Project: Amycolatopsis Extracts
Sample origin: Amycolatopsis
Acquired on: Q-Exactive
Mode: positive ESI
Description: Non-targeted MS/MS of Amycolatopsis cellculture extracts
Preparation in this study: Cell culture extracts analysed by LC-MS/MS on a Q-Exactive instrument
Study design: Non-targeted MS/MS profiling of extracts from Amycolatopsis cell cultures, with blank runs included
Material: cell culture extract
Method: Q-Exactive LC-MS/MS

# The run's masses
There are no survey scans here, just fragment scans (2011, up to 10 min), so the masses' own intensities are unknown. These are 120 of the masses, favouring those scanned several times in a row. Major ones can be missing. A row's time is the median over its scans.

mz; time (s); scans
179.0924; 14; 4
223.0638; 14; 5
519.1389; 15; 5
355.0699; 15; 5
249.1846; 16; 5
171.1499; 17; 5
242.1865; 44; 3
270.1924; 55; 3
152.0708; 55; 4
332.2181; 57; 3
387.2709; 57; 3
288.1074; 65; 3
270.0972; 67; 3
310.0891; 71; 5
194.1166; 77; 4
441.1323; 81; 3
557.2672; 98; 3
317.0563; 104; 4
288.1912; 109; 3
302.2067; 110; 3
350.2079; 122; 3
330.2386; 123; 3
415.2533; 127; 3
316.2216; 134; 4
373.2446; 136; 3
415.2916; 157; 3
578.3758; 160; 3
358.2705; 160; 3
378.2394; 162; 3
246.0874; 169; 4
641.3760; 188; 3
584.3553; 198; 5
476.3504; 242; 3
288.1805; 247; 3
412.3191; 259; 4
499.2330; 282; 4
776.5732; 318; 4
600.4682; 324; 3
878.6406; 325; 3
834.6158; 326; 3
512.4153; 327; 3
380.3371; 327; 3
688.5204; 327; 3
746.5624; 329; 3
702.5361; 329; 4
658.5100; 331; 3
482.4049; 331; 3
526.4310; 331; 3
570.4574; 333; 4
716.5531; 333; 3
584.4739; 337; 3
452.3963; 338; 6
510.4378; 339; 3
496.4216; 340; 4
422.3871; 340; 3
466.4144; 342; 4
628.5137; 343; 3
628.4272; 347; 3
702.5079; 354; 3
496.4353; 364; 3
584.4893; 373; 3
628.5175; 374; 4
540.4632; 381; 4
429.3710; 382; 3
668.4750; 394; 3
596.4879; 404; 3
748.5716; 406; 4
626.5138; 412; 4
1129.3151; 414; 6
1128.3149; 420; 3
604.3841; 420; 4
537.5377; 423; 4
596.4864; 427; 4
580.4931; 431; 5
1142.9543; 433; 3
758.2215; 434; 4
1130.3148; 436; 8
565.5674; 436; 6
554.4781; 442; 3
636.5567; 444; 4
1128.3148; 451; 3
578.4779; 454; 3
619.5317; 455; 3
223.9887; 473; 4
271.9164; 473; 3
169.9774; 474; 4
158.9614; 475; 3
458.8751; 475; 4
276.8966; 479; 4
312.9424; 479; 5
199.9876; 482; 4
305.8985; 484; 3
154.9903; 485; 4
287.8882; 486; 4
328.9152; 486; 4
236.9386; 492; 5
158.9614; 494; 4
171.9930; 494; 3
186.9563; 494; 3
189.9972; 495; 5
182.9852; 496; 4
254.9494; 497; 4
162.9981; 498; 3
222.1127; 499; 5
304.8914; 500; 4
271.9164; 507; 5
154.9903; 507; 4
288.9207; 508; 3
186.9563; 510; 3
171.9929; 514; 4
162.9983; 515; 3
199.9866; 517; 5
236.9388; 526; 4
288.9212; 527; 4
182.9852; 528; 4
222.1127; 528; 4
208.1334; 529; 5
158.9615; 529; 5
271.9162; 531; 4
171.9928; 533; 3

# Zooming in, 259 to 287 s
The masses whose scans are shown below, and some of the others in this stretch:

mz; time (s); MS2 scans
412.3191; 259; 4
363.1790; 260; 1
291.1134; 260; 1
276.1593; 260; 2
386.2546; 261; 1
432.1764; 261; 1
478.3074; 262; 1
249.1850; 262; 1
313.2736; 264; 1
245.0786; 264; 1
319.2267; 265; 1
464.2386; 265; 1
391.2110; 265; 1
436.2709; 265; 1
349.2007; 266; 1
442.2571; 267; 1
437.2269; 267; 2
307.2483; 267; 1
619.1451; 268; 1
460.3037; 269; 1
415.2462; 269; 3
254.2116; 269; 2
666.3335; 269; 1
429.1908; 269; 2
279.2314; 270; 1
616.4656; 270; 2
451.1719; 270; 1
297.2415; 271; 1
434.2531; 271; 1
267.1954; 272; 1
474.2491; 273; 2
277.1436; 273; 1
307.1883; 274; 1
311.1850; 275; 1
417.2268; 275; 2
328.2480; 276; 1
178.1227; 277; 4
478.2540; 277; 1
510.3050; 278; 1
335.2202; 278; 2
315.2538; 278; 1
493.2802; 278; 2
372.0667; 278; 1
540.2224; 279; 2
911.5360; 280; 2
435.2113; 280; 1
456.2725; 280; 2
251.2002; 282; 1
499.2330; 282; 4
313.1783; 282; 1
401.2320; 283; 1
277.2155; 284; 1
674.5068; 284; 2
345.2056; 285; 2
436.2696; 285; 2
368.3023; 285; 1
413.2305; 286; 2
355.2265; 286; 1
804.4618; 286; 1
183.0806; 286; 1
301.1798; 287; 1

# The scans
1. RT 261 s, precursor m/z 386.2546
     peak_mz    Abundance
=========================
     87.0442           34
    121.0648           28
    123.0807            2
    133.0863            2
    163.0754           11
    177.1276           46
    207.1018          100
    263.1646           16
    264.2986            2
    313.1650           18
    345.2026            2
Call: Fragments: 313.1650 C16H25O6+, 207.1018 C12H15O3+, 177.1276 C12H17O+, 163.0754 C10H11O2+, 121.0648 C8H9O+, 87.0442 C4H7O2+. Likely Cc1cc(CCC(=O)OCCOCCOCCO)cc(C(C)(C)C)c1O (C20H32O6, [M+NH4]+). Likely class: Benzene and substituted derivatives.
Structure candidates for C20H32O6 [M+NH4]+, most likely first:
- Cc1cc(CCC(=O)OCCOCCOCCO)cc(C(C)(C)C)c1O 0.72
- none of these 0.28

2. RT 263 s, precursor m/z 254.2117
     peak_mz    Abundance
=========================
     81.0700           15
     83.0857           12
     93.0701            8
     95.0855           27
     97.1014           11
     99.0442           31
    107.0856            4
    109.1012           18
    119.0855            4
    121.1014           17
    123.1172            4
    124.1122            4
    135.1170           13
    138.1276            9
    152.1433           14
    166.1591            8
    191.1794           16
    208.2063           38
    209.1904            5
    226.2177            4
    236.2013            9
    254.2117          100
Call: Composition C15H28NO2+; not identified further.

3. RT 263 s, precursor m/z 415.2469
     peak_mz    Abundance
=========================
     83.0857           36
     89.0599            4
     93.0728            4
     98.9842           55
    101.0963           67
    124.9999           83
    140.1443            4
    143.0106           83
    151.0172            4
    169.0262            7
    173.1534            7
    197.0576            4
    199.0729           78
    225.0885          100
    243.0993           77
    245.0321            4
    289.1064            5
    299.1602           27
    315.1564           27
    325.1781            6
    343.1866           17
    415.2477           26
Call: Fragments: 225.0885 C8H18O5P+, 199.0729 C6H16O5P+, 143.0106 C2H8O5P+, 124.9999 C2H6O4P+. Level 3: C18H39O8P | [M+H]+ | CCCCOCCOP(=O)(OCCOCCCC)OCCOCCC(C)O or isomer

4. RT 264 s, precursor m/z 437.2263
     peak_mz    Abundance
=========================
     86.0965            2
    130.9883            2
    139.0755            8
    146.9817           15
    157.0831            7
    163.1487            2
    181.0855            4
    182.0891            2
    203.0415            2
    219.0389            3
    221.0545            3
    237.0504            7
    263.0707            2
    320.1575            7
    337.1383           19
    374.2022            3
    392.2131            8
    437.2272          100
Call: Elutes with scan 3, and the two masses fit one molecule, C18H39O8P, as [M+H]+ there and [M+Na]+ here. From this scan alone: Fragments with one fitting formula: 163.1487 C12H19+, 86.0965 C5H12N+.

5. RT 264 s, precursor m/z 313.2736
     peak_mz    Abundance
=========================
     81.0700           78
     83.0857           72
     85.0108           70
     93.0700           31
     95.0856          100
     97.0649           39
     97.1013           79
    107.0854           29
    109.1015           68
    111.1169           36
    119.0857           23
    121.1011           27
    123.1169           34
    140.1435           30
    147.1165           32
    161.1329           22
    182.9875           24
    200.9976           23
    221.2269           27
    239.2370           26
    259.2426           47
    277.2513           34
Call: Assigned ions: 97.1013 C7H13+, 95.0856 C7H11+, 83.0857 C6H11+, 81.0700 C6H9+. Composition C19H37O3+; not identified further. Likely class: Fatty Acyls.
Structure candidates for C19H36O3 [M+H]+, most likely first:
- CCCCCCCCC1OC1CCCCCCCC(=O)OC 0.14
- none of these 0.86

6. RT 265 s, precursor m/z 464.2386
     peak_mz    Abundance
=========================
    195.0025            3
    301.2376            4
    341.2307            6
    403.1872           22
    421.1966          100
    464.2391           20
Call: A weak lead: LPE 14:0;O, C19H40NO8P, [M+Na]+. This ion alone may not settle the call.

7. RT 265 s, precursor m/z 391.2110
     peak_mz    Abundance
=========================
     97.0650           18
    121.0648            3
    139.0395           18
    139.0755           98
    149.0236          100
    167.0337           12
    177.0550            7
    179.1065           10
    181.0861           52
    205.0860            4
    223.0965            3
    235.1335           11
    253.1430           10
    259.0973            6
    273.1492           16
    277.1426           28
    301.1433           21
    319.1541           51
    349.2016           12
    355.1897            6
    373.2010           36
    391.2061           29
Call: Appears at about the same time as scan 1, and the two masses fit one molecule, C20H32O6, as [M+NH4]+ there and [M+Na]+ here. From this scan alone: Assigned ions: 373.2010 C22H29O5+, 319.1541 C18H23O5+, 277.1426 C16H21O4+, 181.0861 C10H13O3+, 149.0236 C8H5O3+, 139.0755 C8H11O2+. Composition C22H31O6+; not identified further.

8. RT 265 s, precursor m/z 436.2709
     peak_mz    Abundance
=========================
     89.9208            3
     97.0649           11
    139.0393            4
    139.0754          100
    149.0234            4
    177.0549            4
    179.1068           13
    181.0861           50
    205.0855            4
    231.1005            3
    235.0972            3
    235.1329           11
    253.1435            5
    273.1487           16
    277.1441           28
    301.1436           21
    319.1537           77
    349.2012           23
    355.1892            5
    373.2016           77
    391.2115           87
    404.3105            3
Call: Tentative formulas, best first: C24H38NO6+ 0.52. If C24H38NO6+: fragments: 391.2115 C22H31O6+, 373.2016 C22H29O5+, 319.1537 C18H23O5+, 277.1441 C16H21O4+, 181.0861 C10H13O3+, 139.0754 C8H11O2+.

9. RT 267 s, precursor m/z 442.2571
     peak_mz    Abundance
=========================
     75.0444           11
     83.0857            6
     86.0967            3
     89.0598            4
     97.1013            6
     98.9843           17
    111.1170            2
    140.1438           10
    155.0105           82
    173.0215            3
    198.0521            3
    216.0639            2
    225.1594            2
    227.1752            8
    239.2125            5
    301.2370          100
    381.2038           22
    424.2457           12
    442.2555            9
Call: Comes out with scan 6, and together they fit one molecule, C19H40NO8P, as [M+Na]+ there and [M+H]+ here. Neutral losses: H2O to 424.2457, C2H8NO4P to 301.2370. Peaks explained: 381.2038 C17H34O7P+, 301.2370 C17H33O4+, 155.0105 C3H8O5P+. A weak lead: LPE 14:0;O, C19H40NO8P, [M+H]+.

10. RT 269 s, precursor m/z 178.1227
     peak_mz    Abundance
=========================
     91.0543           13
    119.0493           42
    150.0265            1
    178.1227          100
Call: Fragment formulas: 119.0493 C8H7O+, 91.0543 C7H7+. Composition C11H16NO+; not identified further.

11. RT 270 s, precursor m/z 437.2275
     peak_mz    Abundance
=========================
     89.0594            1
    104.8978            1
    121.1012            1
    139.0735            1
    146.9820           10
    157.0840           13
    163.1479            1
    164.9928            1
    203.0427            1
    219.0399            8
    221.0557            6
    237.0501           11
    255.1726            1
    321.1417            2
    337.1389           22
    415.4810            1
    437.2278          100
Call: Elutes with scan 3, and together they fit one molecule, C18H39O8P, as [M+H]+ there and [M+Na]+ here. The ion is then C18H39NaO8P+.
Structure candidates for C18H39O8P [M+Na]+, most likely first:
- bis(2-butoxyethyl) 2-(4-hydroxybutoxy)ethyl phosphate, CCCCOCCOP(=O)(OCCOCCCC)OCCOCCCCO 0.36
- bis(2-butoxyethyl) 2-(3-hydroxybutoxy)ethyl phosphate, CCCCOCCOP(=O)(OCCOCCCC)OCCOCCC(C)O 0.25
- bis(2-butoxyethyl) 2-(2-hydroxybutoxy)ethyl phosphate, CCCCOCCOP(=O)(OCCOCCCC)OCCOCC(O)CC (in silico) 0.04
- none of these 0.35

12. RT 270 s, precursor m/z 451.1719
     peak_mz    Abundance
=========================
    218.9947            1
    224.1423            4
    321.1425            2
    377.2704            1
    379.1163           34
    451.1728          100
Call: Best ion formula, uncertain: C24H28NaO7+. This ion alone may not settle the call.

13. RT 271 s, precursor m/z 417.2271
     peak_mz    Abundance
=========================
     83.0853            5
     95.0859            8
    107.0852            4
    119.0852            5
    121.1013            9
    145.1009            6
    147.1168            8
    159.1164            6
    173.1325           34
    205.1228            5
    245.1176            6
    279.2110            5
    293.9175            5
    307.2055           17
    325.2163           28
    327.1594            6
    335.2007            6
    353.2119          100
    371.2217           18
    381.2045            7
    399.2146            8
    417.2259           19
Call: Composition C24H33O6+; not identified further.

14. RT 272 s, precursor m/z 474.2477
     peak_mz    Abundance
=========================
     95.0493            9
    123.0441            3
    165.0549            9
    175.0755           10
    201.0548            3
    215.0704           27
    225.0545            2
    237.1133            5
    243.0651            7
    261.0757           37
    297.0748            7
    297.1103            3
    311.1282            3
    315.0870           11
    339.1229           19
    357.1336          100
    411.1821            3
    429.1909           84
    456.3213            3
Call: Neutral losses: C2H7N to 429.1909. Fragments with one fitting formula: 95.0493 C6H7O+. Tentative formulas, best first: C26H36NO7+ 0.30.

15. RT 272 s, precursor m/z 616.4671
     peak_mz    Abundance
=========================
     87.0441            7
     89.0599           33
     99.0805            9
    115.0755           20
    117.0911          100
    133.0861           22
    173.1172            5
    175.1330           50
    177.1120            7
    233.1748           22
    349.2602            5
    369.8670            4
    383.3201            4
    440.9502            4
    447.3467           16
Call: Assigned ions: 175.1330 C9H19O3+, 117.0911 C6H13O2+, 89.0599 C4H9O2+. [M+NH4]+ of C30H62O11; probably PPG (10), CC(O)COC(C)COC(C)COC(C)COC(C)COC(C)COC(C)COC(C)COC(C)COC(C)CO or a near isomer. Likely class: Organooxygen compounds.
Structure candidates for C30H62O11 [M+NH4]+, most likely first:
- PPG (10), CC(O)COC(C)COC(C)COC(C)COC(C)COC(C)COC(C)COC(C)COC(C)COC(C)CO 0.47
- CC(O)COC(C)COC(C)COC(C)COC(C)COCC(C)OCC(C)OCC(C)OCC(C)OCC(C)O 0.05
- none of these 0.48

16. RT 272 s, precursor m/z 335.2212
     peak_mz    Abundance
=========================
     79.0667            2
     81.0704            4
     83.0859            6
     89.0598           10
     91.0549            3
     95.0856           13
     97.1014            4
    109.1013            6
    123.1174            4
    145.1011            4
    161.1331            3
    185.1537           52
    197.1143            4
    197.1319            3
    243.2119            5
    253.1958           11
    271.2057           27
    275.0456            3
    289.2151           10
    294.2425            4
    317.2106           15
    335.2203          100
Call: Composition C20H31O4+; not identified further.

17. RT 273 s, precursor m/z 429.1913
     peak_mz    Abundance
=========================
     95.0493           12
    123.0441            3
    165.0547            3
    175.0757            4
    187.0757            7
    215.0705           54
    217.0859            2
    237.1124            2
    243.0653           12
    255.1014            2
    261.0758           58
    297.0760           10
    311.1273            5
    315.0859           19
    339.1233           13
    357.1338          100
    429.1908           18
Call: Best ion formula, uncertain: C24H29O7+.

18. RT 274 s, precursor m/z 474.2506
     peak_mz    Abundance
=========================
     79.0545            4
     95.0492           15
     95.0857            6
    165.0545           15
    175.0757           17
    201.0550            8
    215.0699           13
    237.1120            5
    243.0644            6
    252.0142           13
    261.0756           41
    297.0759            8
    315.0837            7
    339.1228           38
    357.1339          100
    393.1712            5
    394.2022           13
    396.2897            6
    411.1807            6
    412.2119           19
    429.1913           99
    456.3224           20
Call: Neutral losses: C2H7N to 429.1913. Fragments with one fitting formula: 95.0857 C7H11+, 95.0492 C6H7O+. Tentative formulas, best first: C26H36NO7+ 0.11.

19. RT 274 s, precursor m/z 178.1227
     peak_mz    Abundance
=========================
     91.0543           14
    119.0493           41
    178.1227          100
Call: Composition C11H16NO+; not identified further.
Structure candidates for C11H16NO [M]+, most likely first:
- trimethyl(phenacyl)azanium, C[N+](C)(C)CC(=O)c1ccccc1 0.28
- (2-formylphenyl)methyl-trimethylazanium, C[N+](C)(C)Cc1ccccc1C=O 0.18
- [(E)-2-(4-hydroxyphenyl)ethenyl]-trimethylazanium, C[N+](C)(C)C=Cc1ccc(O)cc1 0.13
- trimethyl-(4-methylbenzoyl)azanium, Cc1ccc(C(=O)[N+](C)(C)C)cc1 0.05
- none of these 0.36

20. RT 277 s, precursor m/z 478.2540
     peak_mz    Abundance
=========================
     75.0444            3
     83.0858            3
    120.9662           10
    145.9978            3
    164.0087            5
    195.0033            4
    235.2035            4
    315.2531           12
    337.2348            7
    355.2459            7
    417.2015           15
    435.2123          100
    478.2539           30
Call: Fragment formulas: 435.2123 C18H37NaO8P+, 417.2015 C18H35NaO7P+, 337.2348 C18H34NaO4+, 315.2531 C18H35O4+. A weak lead: LPE 15:0;O, C20H42NO8P, [M+Na]+.

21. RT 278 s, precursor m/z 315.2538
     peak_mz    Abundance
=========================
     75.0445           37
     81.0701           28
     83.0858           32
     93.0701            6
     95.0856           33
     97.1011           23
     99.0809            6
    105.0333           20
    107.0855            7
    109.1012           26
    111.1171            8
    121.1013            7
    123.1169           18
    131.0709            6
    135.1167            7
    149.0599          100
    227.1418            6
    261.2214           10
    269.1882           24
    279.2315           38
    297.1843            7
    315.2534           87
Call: Neutral losses: 3 H2O to 261.2214. Likely formula C18H34O4 ([M+H]+, ion C18H35O4+).

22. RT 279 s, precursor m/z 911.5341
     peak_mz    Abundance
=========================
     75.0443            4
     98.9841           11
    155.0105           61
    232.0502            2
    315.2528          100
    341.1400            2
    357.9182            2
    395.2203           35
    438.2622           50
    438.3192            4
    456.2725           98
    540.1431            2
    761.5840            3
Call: Appears at about the same time as scan 20, and the two masses fit one molecule, C20H42NO8P, as [M+Na]+ there and [2M+H]+ here. That would make the ion C40H85N2O16P2+.

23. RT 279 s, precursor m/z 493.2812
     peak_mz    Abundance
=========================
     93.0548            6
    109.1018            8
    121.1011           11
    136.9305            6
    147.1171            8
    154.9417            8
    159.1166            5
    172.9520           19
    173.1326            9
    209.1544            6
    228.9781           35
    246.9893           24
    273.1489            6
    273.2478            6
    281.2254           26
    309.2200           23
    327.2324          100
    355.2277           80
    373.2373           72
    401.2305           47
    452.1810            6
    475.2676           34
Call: Peaks explained: 355.2277 C23H31O3+, 327.2324 C22H31O2+. Likely formula C27H40O8 ([M+H]+, ion C27H41O8+).

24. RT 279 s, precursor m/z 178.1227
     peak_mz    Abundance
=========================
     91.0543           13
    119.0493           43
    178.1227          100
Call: Composition C11H16NO+; not identified further.
Structure candidates for C11H16NO [M]+, most likely first:
- trimethyl(phenacyl)azanium, C[N+](C)(C)CC(=O)c1ccccc1 0.28
- (2-formylphenyl)methyl-trimethylazanium, C[N+](C)(C)Cc1ccccc1C=O 0.18
- [(E)-2-(4-hydroxyphenyl)ethenyl]-trimethylazanium, C[N+](C)(C)C=Cc1ccc(O)cc1 0.13
- trimethyl-(4-methylbenzoyl)azanium, Cc1ccc(C(=O)[N+](C)(C)C)cc1 0.05
- none of these 0.36

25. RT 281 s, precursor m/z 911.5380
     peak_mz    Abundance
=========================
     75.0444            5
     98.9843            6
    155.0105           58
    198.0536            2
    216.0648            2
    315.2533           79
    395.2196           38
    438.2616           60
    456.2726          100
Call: Appears at about the same time as scan 20, and the two masses fit one molecule, C20H42NO8P, as [M+Na]+ there and [2M+H]+ here. That would make the ion C40H85N2O16P2+.

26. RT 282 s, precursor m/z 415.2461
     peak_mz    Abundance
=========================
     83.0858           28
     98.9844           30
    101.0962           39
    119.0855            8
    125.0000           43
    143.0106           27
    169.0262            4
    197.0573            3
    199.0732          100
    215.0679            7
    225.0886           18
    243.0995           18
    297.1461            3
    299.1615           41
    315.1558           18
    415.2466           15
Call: Assigned product ions: 299.1615 C12H28O6P+, 199.0732 C6H16O5P+, 125.0000 C2H6O4P+. C18H39O8P, [M+H]+: O(CCOCCCC)P(=O)(OCCOCCCC)OCCOCCC(C)O or an isomer (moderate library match).

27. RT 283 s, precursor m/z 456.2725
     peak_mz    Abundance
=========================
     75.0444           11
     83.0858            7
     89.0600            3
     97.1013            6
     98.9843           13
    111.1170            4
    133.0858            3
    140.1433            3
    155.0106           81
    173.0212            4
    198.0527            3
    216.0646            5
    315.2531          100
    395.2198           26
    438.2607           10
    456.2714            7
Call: Elutes with scan 20, and together they fit one molecule, C20H42NO8P, as [M+Na]+ there and [M+H]+ here. So this ion is probably C20H43NO8P+.

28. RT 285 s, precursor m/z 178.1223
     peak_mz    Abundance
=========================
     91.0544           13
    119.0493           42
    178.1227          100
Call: Composition C11H16NO+; not identified further.
Structure candidates for C11H16NO [M]+, most likely first:
- trimethyl(phenacyl)azanium, C[N+](C)(C)CC(=O)c1ccccc1 0.28
- (2-formylphenyl)methyl-trimethylazanium, C[N+](C)(C)Cc1ccccc1C=O 0.18
- [(E)-2-(4-hydroxyphenyl)ethenyl]-trimethylazanium, C[N+](C)(C)C=Cc1ccc(O)cc1 0.13
- trimethyl-(4-methylbenzoyl)azanium, Cc1ccc(C(=O)[N+](C)(C)C)cc1 0.05
- none of these 0.36

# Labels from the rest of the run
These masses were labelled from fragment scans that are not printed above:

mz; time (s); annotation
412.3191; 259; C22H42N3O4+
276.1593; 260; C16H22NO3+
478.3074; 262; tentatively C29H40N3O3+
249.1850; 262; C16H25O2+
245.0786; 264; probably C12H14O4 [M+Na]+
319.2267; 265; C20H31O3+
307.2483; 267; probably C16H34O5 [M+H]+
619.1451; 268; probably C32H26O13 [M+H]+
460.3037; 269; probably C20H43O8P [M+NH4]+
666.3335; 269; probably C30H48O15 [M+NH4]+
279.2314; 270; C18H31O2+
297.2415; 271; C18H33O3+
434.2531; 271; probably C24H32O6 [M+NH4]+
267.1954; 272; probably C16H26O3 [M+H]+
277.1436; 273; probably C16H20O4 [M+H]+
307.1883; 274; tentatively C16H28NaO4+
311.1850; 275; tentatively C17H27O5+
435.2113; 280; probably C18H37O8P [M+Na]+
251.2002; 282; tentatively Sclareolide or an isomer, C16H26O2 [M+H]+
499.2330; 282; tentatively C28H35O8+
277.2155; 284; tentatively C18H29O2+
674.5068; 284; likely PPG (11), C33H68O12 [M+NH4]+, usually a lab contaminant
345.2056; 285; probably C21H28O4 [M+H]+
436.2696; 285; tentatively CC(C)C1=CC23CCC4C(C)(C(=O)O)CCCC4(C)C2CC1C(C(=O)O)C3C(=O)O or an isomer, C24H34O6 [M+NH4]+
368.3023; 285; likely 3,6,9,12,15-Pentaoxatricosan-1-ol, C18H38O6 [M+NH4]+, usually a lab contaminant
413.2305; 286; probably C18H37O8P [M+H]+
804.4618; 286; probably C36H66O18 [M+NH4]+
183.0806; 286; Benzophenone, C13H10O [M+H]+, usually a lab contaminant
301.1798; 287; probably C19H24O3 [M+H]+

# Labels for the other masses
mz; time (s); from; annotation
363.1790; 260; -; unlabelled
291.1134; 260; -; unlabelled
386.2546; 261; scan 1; likely Cc1cc(CCC(=O)OCCOCCOCCO)cc(C(C)(C)C)c1O, C20H32O6 [M+NH4]+, usually a lab contaminant
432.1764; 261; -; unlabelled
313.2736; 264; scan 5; C19H37O3+
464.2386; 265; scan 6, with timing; probably [M+Na]+ of the molecule that gives 442.2571 (tentatively LPE 14:0;O)
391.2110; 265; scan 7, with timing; C22H31O6+, though it may just be [M+Na]+ of the molecule that gives 386.2546 (likely Cc1cc(CCC(=O)OCCOCCOCCO)cc(C(C)(C)C)c1O), usually a lab contaminant
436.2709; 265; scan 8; unlabelled
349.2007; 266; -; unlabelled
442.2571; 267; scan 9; tentatively LPE 14:0;O, C19H40NO8P [M+H]+
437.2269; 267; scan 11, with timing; probably [M+Na]+ of the molecule that gives 415.2462 (tentatively CCCCOCCOP(=O)(OCCOCCCC)OCCOCCC(C)O or an isomer), usually a lab contaminant
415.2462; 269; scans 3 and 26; tentatively CCCCOCCOP(=O)(OCCOCCCC)OCCOCCC(C)O or an isomer, C18H39O8P [M+H]+, usually a lab contaminant
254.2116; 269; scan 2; C15H28NO2+
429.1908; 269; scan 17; tentatively C24H29O7+
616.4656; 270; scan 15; likely PPG (10) or an isomer, C30H62O11 [M+NH4]+, usually a lab contaminant
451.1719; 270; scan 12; tentatively C24H28NaO7+
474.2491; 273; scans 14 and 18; unlabelled
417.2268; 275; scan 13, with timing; probably [M+H]+ of the molecule that gives 434.2531 (C24H32O6)
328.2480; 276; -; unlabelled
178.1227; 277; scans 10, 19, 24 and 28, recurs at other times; C11H16NO+ (perhaps background, or a peak's tail)
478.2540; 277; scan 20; tentatively LPE 15:0;O, C20H42NO8P [M+Na]+
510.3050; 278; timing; probably [M+NH4]+ of the molecule that gives 493.2802 (C27H40O8)
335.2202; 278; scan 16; C20H31O4+
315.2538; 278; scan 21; probably C18H34O4 [M+H]+
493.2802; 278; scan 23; probably C27H40O8 [M+H]+
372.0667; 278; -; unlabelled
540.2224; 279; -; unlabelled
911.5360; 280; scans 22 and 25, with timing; probably [2M+H]+ of the molecule that gives 478.2540 (tentatively LPE 15:0;O)
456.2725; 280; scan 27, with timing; probably [M+H]+ of the molecule that gives 478.2540 (tentatively LPE 15:0;O)
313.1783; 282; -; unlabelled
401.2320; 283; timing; probably [M+H-H2O]+ of the molecule that gives 436.2696 (C24H34O6)
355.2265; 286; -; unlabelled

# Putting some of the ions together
- At 267 s, 2 masses probably come from one molecule, tentatively LPE 14:0;O (C19H40NO8P): 442.2571 [M+H]+ and 464.2386 [M+Na]+.
- At 269 s, 2 masses probably come from one molecule, tentatively CCCCOCCOP(=O)(OCCOCCCC)OCCOCCC(C)O or an isomer (C18H39O8P), usually a lab contaminant: 415.2462 [M+H]+ and 437.2269 [M+Na]+.
- At 271 s, 2 masses probably come from one molecule, C24H32O6: 434.2531 [M+NH4]+ and 417.2268 [M+H]+.
- At 277 s, 3 masses probably come from one molecule, tentatively LPE 15:0;O (C20H42NO8P): 478.2540 [M+Na]+, 456.2725 [M+H]+ and 911.5360 [2M+H]+.
- At 278 s, 2 masses probably come from one molecule, C27H40O8: 493.2802 [M+H]+ and 510.3050 [M+NH4]+.
- At 285 s, 2 masses probably come from one molecule, tentatively CC(C)C1=CC23CCC4C(C)(C(=O)O)CCCC4(C)C2CC1C(C(=O)O)C3C(=O)O or an isomer (C24H34O6): 436.2696 [M+NH4]+ and 401.2320 [M+H-H2O]+.